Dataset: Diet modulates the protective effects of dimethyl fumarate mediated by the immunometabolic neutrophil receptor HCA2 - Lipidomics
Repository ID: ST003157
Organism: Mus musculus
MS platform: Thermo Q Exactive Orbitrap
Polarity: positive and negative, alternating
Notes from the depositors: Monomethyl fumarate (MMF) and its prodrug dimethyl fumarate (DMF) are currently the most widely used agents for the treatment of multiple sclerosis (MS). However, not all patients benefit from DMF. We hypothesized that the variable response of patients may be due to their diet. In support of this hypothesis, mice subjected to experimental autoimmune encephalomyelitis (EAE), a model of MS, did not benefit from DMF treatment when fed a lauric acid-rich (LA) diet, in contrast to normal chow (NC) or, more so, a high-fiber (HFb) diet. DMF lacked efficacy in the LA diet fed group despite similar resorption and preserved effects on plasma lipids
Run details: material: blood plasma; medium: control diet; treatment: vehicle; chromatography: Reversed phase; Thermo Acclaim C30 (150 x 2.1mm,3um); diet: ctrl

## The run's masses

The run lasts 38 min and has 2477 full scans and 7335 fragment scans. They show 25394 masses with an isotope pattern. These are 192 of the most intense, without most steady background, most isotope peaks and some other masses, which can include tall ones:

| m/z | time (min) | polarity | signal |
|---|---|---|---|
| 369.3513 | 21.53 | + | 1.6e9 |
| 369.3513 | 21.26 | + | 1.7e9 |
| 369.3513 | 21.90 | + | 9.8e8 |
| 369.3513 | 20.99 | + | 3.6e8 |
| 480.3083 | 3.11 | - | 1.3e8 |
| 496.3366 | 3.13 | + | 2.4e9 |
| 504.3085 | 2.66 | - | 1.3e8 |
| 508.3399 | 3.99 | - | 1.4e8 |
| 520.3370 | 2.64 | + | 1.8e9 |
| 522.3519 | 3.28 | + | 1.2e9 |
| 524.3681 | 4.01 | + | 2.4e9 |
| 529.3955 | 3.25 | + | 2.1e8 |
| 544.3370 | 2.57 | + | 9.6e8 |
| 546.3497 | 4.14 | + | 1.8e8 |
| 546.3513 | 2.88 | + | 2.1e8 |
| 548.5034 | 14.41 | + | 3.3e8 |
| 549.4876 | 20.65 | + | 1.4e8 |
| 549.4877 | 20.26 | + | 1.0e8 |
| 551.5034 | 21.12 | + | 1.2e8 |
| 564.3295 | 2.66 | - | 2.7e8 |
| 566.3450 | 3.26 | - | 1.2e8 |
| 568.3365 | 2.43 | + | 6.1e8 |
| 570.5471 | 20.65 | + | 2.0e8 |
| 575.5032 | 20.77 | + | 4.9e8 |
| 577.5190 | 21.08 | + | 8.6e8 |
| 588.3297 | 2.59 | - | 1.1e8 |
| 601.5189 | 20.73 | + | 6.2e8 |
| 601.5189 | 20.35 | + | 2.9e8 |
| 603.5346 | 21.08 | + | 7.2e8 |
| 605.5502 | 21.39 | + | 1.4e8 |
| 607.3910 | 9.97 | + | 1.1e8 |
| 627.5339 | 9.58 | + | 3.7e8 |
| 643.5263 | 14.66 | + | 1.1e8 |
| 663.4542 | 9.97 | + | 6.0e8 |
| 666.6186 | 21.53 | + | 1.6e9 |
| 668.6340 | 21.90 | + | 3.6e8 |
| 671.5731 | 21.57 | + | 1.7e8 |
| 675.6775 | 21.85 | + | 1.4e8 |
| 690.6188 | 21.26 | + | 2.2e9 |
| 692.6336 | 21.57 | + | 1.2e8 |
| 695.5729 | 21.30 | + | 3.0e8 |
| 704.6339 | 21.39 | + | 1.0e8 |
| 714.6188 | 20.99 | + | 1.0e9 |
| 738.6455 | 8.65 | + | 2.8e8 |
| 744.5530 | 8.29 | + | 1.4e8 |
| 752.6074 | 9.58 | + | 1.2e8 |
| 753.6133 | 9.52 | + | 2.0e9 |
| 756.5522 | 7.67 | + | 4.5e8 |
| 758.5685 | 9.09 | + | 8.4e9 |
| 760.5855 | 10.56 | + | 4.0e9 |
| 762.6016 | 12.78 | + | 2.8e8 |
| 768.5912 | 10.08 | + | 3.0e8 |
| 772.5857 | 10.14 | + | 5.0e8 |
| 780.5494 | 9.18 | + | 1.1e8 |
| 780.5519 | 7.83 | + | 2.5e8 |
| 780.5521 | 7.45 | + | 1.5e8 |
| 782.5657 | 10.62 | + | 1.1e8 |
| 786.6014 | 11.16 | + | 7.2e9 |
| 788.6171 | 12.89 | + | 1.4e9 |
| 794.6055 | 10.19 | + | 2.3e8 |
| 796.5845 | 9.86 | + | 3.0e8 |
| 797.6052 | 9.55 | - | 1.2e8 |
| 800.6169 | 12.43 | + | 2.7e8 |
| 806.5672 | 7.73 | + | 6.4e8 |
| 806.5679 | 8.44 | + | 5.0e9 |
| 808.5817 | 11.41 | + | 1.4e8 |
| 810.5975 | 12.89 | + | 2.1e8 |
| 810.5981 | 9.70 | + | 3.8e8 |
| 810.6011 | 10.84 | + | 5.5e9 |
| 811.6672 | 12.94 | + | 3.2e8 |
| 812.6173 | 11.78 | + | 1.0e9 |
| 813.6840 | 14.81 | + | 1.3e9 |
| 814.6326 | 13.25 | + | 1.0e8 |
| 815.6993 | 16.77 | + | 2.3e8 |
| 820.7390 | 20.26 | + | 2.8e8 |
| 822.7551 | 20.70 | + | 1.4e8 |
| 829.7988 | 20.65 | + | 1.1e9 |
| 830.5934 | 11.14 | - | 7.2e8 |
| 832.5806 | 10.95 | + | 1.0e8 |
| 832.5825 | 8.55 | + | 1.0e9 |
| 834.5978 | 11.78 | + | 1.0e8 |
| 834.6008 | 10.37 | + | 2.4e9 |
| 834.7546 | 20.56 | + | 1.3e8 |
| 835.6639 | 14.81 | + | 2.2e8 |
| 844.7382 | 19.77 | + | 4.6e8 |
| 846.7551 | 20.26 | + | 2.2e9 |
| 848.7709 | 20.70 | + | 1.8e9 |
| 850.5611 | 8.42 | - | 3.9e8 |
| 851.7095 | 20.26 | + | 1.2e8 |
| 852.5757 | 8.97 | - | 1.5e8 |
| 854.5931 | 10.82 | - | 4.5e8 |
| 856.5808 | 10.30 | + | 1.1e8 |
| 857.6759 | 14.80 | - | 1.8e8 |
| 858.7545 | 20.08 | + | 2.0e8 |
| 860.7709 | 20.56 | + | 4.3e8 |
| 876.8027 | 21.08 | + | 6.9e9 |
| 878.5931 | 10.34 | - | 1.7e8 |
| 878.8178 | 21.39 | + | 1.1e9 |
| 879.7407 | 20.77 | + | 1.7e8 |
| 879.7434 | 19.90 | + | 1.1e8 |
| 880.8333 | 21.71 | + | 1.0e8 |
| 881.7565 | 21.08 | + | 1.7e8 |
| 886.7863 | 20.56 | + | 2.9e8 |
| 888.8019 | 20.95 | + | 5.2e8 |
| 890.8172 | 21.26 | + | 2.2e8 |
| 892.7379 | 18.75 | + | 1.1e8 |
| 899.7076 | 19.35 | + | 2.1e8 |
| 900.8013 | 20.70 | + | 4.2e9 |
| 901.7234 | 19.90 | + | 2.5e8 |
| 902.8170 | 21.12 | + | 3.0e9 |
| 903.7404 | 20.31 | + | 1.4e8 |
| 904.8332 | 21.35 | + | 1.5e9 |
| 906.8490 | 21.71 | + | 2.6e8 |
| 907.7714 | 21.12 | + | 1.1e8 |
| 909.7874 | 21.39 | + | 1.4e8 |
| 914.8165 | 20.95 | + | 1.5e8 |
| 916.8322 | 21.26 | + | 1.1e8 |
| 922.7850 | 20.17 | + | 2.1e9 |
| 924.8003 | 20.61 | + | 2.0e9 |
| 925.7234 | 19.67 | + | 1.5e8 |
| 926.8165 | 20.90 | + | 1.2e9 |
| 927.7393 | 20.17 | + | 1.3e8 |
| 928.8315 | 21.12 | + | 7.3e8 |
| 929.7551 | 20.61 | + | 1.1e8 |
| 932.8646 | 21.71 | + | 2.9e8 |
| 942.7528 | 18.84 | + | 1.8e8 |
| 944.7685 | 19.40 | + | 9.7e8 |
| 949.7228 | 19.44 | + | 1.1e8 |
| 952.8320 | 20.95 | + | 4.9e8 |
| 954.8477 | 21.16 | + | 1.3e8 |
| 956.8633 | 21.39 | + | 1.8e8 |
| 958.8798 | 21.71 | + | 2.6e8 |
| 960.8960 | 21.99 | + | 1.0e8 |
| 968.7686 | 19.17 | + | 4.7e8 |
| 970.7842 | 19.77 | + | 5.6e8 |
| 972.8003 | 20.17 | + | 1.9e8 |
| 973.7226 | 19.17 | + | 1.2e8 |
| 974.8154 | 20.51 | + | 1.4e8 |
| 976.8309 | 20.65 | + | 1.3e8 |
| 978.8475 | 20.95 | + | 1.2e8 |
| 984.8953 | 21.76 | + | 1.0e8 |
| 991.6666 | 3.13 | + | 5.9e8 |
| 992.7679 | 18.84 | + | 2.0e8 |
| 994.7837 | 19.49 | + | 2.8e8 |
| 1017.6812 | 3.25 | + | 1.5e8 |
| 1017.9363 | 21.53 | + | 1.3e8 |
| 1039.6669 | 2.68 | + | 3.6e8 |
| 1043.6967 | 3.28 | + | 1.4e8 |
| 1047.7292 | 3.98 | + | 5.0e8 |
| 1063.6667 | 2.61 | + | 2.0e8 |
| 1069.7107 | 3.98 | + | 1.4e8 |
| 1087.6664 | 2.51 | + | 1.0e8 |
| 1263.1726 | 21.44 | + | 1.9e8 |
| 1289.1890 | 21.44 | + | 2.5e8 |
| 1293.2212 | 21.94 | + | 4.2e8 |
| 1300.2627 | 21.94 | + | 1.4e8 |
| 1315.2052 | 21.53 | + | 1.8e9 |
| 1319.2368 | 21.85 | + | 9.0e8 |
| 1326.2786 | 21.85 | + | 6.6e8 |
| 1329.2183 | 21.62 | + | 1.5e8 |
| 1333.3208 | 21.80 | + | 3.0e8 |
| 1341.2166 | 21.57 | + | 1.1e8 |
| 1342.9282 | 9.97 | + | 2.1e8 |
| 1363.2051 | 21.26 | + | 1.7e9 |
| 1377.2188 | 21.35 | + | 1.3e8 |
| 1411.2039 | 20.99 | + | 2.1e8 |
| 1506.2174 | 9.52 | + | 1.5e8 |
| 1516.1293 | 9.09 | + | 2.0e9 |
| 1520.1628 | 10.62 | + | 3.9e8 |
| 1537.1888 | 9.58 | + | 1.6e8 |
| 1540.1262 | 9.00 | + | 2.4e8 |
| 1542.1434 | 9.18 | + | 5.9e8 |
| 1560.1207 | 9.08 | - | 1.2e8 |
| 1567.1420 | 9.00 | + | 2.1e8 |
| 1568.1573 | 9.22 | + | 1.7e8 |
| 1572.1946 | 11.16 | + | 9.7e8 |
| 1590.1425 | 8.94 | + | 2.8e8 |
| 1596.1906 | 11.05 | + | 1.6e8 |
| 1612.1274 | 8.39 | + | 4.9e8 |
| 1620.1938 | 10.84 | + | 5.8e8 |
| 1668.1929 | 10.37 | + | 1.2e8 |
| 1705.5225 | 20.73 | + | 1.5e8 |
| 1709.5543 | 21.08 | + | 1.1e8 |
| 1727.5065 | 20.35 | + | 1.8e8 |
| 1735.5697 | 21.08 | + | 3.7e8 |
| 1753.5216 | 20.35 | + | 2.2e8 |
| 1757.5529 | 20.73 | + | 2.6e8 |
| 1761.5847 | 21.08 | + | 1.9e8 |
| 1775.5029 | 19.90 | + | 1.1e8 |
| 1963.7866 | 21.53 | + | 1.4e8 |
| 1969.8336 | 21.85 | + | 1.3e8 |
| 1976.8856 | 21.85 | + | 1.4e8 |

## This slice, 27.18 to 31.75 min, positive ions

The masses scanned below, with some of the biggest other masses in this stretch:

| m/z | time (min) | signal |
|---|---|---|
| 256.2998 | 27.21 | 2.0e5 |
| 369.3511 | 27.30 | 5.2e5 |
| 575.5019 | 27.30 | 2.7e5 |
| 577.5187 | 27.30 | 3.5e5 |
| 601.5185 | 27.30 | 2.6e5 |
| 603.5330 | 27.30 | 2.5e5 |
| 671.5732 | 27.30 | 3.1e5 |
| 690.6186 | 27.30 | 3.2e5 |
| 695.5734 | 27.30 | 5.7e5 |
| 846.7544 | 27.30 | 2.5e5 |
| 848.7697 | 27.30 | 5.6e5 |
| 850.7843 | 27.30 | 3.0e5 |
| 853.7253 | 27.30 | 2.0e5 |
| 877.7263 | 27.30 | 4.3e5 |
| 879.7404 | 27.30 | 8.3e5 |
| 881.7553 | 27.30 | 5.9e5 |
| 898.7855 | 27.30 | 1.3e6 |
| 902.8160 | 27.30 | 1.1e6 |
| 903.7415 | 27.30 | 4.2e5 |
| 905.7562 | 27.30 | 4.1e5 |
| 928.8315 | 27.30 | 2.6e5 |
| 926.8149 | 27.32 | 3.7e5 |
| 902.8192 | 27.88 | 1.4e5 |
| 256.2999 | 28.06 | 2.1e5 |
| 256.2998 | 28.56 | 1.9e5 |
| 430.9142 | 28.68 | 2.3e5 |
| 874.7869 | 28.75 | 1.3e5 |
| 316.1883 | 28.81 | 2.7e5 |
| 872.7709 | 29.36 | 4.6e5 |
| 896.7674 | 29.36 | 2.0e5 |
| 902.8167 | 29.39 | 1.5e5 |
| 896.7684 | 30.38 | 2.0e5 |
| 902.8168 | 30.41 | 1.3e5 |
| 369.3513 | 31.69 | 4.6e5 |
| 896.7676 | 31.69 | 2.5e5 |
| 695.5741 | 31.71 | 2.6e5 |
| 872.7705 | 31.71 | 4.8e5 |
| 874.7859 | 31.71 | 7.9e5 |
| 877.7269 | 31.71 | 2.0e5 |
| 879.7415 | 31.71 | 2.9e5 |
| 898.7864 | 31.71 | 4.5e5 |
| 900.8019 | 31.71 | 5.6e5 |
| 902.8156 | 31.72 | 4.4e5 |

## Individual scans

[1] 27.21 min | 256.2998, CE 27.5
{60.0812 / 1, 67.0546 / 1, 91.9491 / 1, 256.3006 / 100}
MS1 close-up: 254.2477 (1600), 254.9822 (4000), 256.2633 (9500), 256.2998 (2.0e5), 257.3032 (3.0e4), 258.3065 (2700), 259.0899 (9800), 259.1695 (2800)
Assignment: Composition C17H38N+; not identified further. (p = 1.00). Likely class: Organonitrogen compounds.
Assigned peaks: 60.0812 C3H10N+ | 256.3006 C17H38N+ (precursor)

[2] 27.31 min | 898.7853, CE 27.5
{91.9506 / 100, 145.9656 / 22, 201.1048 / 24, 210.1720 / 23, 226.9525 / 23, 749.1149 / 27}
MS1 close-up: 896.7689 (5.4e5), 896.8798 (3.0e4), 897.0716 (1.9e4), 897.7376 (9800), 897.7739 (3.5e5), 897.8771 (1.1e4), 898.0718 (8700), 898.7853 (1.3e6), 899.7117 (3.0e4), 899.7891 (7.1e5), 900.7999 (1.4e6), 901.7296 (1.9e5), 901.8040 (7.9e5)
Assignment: Tentative composition C57H104NO6+. Much of the strong signal is not assigned to this ion.

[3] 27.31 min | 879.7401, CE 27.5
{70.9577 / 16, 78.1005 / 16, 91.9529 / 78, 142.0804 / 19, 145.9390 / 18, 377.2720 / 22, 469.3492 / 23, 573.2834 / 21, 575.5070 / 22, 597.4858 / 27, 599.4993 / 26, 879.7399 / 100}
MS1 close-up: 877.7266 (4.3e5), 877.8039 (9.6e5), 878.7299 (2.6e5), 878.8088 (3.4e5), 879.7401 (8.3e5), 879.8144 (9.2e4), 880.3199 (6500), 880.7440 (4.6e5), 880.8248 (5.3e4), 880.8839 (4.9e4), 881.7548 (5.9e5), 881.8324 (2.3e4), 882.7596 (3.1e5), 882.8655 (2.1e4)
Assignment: Tentative composition C55H100NaO6+. Another ion of the same compound would help confirm this.

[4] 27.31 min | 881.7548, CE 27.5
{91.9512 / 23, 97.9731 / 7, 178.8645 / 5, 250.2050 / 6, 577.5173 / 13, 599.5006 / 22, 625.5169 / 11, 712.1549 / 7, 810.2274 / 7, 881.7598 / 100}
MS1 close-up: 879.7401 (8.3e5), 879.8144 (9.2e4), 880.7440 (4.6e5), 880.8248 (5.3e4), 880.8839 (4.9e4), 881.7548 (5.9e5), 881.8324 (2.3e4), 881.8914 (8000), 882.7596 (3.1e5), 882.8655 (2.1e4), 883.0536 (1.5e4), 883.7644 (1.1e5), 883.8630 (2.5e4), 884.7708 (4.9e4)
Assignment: Tentative composition C55H102NaO6+. This spectrum alone may not be enough to confirm it.

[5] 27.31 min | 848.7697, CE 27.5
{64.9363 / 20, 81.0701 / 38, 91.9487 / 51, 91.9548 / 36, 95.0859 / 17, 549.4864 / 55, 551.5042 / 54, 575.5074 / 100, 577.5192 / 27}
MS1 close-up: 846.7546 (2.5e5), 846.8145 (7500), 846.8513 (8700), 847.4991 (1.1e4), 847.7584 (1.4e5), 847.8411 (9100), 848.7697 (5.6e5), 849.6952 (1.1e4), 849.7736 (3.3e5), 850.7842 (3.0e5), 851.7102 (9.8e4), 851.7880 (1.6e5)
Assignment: Level 3: TG 50:2 | C53H98O6 | [M+NH4]+.
Assigned peaks: 81.0701 C6H9+ | 95.0859 C7H11+ | 549.4864 C35H65O4+ | 551.5042 C35H67O4+ | 575.5074 C37H67O4+ | 577.5192 C37H69O4+

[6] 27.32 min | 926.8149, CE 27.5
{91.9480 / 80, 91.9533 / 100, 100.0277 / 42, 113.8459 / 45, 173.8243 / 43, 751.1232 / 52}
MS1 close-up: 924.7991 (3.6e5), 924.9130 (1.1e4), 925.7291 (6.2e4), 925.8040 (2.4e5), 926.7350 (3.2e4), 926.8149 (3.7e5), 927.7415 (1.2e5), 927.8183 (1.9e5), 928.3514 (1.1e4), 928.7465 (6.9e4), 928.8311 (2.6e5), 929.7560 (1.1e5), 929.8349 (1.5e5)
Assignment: Tentative composition C59H108NO6+. Much of the strong signal is not assigned to this ion.

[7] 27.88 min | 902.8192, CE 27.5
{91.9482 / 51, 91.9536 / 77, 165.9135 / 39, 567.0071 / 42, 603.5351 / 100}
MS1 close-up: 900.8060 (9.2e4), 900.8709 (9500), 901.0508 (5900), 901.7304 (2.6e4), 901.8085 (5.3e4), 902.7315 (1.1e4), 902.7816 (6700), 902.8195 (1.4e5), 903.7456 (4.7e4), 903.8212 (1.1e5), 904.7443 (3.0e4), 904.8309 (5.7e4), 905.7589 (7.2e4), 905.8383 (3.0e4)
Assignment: [M+NH4]+ of TG 54:3, C57H104O6 (rule-based lipid annotation).
Assigned peaks: 603.5351 C39H71O4+

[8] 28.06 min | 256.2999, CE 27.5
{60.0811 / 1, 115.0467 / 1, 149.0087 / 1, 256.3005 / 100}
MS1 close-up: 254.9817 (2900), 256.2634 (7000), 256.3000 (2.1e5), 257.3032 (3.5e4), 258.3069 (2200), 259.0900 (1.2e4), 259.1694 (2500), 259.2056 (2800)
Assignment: Composition C17H38N+; not identified further. (p = 1.00). Likely class: Organonitrogen compounds.
Assigned peaks: 60.0811 C3H10N+ | 256.3005 C17H38N+ (precursor)

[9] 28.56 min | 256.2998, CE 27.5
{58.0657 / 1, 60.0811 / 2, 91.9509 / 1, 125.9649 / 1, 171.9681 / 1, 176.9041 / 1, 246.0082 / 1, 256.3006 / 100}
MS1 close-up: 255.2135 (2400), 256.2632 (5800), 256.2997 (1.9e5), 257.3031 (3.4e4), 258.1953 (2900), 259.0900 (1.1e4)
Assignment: Composition C17H38N+; not identified further. A better scan would help confirm this.

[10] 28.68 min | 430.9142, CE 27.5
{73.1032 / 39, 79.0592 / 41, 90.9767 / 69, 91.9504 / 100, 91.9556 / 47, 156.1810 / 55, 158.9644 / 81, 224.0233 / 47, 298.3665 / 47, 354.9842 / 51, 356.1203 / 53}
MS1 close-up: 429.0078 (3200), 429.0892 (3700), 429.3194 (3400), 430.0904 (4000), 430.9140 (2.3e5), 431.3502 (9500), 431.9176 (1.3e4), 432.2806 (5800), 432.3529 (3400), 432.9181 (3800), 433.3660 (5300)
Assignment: Likely salt cluster ion. A better scan would help confirm this. (p = 0.92)

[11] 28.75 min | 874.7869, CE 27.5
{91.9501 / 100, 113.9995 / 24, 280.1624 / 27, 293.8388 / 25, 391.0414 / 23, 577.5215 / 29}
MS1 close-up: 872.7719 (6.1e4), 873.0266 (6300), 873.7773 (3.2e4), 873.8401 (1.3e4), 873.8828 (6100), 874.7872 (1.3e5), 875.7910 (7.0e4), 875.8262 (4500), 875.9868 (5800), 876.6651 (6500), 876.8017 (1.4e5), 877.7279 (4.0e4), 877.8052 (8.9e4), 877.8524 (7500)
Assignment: Tentative composition C55H104NO6+. Much of the strong signal is not assigned to this ion.

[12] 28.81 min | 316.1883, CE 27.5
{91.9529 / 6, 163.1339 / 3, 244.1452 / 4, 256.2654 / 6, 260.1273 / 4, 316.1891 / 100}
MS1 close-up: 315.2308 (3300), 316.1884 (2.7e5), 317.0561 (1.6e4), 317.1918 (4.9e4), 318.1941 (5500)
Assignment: Tentative composition C17H27NNaO3+. A better scan would help confirm this.

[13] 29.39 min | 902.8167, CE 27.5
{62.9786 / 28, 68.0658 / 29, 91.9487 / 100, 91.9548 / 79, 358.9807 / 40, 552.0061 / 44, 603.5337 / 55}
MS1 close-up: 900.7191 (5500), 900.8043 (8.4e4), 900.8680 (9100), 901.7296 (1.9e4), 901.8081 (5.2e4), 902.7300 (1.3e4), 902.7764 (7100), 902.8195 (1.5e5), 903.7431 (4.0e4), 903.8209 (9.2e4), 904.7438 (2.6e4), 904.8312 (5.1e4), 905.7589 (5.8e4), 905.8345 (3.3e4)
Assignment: [M+NH4]+ of TG 54:3, C57H104O6 (rule-based lipid annotation).
Assigned peaks: 603.5337 C39H71O4+

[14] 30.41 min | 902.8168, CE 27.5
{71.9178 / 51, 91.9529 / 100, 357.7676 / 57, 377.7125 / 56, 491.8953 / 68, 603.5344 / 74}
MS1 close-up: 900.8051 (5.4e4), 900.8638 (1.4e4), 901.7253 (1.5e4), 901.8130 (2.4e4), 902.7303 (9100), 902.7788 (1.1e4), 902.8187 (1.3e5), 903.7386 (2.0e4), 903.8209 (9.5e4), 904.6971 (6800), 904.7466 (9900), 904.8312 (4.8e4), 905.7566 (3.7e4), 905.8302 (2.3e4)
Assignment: Lipid: TG 54:3 (C57H104O6, [M+NH4]+).
Assigned peaks: 603.5344 C39H71O4+

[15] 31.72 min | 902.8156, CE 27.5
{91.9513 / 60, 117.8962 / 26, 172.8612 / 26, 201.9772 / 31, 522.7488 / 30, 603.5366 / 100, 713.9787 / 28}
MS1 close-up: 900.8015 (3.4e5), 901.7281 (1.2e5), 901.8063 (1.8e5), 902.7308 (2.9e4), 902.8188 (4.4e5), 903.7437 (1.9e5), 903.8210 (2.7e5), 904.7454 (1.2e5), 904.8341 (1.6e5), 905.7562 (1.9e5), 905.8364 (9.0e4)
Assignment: Level 3: TG 54:3 | C57H104O6 | [M+NH4]+.
Assigned peaks: 603.5366 C39H71O4+

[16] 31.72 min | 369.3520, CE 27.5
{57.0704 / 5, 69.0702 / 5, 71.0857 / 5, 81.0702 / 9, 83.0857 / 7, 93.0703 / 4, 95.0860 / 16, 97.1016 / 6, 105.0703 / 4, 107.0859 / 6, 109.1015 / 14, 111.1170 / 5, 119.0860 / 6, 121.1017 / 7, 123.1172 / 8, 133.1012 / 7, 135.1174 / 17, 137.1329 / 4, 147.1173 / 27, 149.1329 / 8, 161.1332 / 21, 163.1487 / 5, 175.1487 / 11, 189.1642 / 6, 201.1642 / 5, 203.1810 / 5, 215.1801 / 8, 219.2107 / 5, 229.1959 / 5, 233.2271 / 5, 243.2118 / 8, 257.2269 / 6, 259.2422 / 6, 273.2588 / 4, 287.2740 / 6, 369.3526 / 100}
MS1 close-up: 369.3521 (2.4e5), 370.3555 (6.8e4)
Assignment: Composition C27H45+; not identified further. (p = 1.00). Likely class: Steroids and steroid derivatives.
Assigned peaks: 57.0704 C4H9+ | 69.0702 C5H9+ | 71.0857 C5H11+ | 81.0702 C6H9+ | 83.0857 C6H11+ | 93.0703 C7H9+ | 95.0860 C7H11+ | 97.1016 C7H13+ | 105.0703 C8H9+ | 107.0859 C8H11+ | 109.1015 C8H13+ | 111.1170 C8H15+ | 119.0860 C9H11+ | 121.1017 C9H13+ | 123.1172 C9H15+ | 133.1012 C10H13+ | 135.1174 C10H15+ | 137.1329 C10H17+ | 147.1173 C11H15+ | 149.1329 C11H17+ | 161.1332 C12H17+ | 163.1487 C12H19+ | 175.1487 C13H19+ | 189.1642 C14H21+ | 201.1642 C15H21+ | 203.1810 C15H23+ | 215.1801 C16H23+ | 219.2107 C16H27+ | 229.1959 C17H25+ | 233.2271 C17H29+ | 243.2118 C18H27+ | 257.2269 C19H29+ | 259.2422 C19H31+ | 273.2588 C20H33+ (C7H12 lost) | 287.2740 C21H35+ (C6H10 lost) | 369.3526 C27H45+ (precursor)

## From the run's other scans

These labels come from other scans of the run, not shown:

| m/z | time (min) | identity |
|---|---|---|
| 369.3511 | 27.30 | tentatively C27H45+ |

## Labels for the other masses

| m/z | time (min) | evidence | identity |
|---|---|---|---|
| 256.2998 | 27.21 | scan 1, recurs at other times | C17H38N+ (perhaps background, or a peak's tail) |
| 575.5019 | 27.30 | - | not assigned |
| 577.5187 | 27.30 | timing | probably an in-source fragment of the molecule that gives 848.7697 (TG 50:2) |
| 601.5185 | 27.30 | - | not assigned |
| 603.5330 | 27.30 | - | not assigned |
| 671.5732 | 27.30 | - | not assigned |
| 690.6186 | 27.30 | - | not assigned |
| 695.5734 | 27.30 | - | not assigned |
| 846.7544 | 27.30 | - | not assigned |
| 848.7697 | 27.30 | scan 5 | TG 50:2, C53H98O6 [M+NH4]+ |
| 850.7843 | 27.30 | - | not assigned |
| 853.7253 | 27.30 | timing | probably [M+Na]+ of the molecule that gives 848.7697 (TG 50:2) |
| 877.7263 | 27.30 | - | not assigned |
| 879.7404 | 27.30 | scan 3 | tentatively C55H100NaO6+ |
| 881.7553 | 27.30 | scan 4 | tentatively C55H102NaO6+ |
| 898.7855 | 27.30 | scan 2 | tentatively C57H104NO6+ (the spectrum may be mixed) |
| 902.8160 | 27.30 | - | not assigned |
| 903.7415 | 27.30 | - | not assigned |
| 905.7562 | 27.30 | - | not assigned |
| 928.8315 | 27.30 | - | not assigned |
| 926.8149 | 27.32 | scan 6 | tentatively C59H108NO6+ (the spectrum may be mixed) |
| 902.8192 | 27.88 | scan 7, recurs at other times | TG 54:3, C57H104O6 [M+NH4]+ (perhaps background, or a peak's tail) |
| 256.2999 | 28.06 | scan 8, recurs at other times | C17H38N+ (perhaps background, or a peak's tail) |
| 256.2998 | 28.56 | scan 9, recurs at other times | probably C17H38N+ (perhaps background, or a peak's tail) |
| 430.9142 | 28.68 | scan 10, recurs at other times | probably a salt cluster ion (perhaps background, or a peak's tail) |
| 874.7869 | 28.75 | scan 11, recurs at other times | tentatively C55H104NO6+ (the spectrum may be mixed) (perhaps background, or a peak's tail) |
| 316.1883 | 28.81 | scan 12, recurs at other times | tentatively C17H27NNaO3+ (perhaps background, or a peak's tail) |
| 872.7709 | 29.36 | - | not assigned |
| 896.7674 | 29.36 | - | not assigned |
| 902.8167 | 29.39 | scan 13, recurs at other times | TG 54:3, C57H104O6 [M+NH4]+ (perhaps background, or a peak's tail) |
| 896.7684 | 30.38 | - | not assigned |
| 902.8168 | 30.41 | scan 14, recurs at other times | TG 54:3, C57H104O6 [M+NH4]+ (perhaps background, or a peak's tail) |
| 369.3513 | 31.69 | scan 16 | C27H45+ |
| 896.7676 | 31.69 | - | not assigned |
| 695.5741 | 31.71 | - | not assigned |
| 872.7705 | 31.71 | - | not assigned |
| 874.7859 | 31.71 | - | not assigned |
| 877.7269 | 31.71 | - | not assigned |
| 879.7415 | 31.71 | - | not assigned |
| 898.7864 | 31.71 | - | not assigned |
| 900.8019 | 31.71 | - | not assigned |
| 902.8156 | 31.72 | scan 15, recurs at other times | TG 54:3, C57H104O6 [M+NH4]+ (perhaps background, or a peak's tail) |

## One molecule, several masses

- At 27.30 min, 3 masses probably come from one molecule, TG 50:2 (C53H98O6): 848.7697 [M+NH4]+, 853.7253 [M+Na]+ and 577.5187 fragment.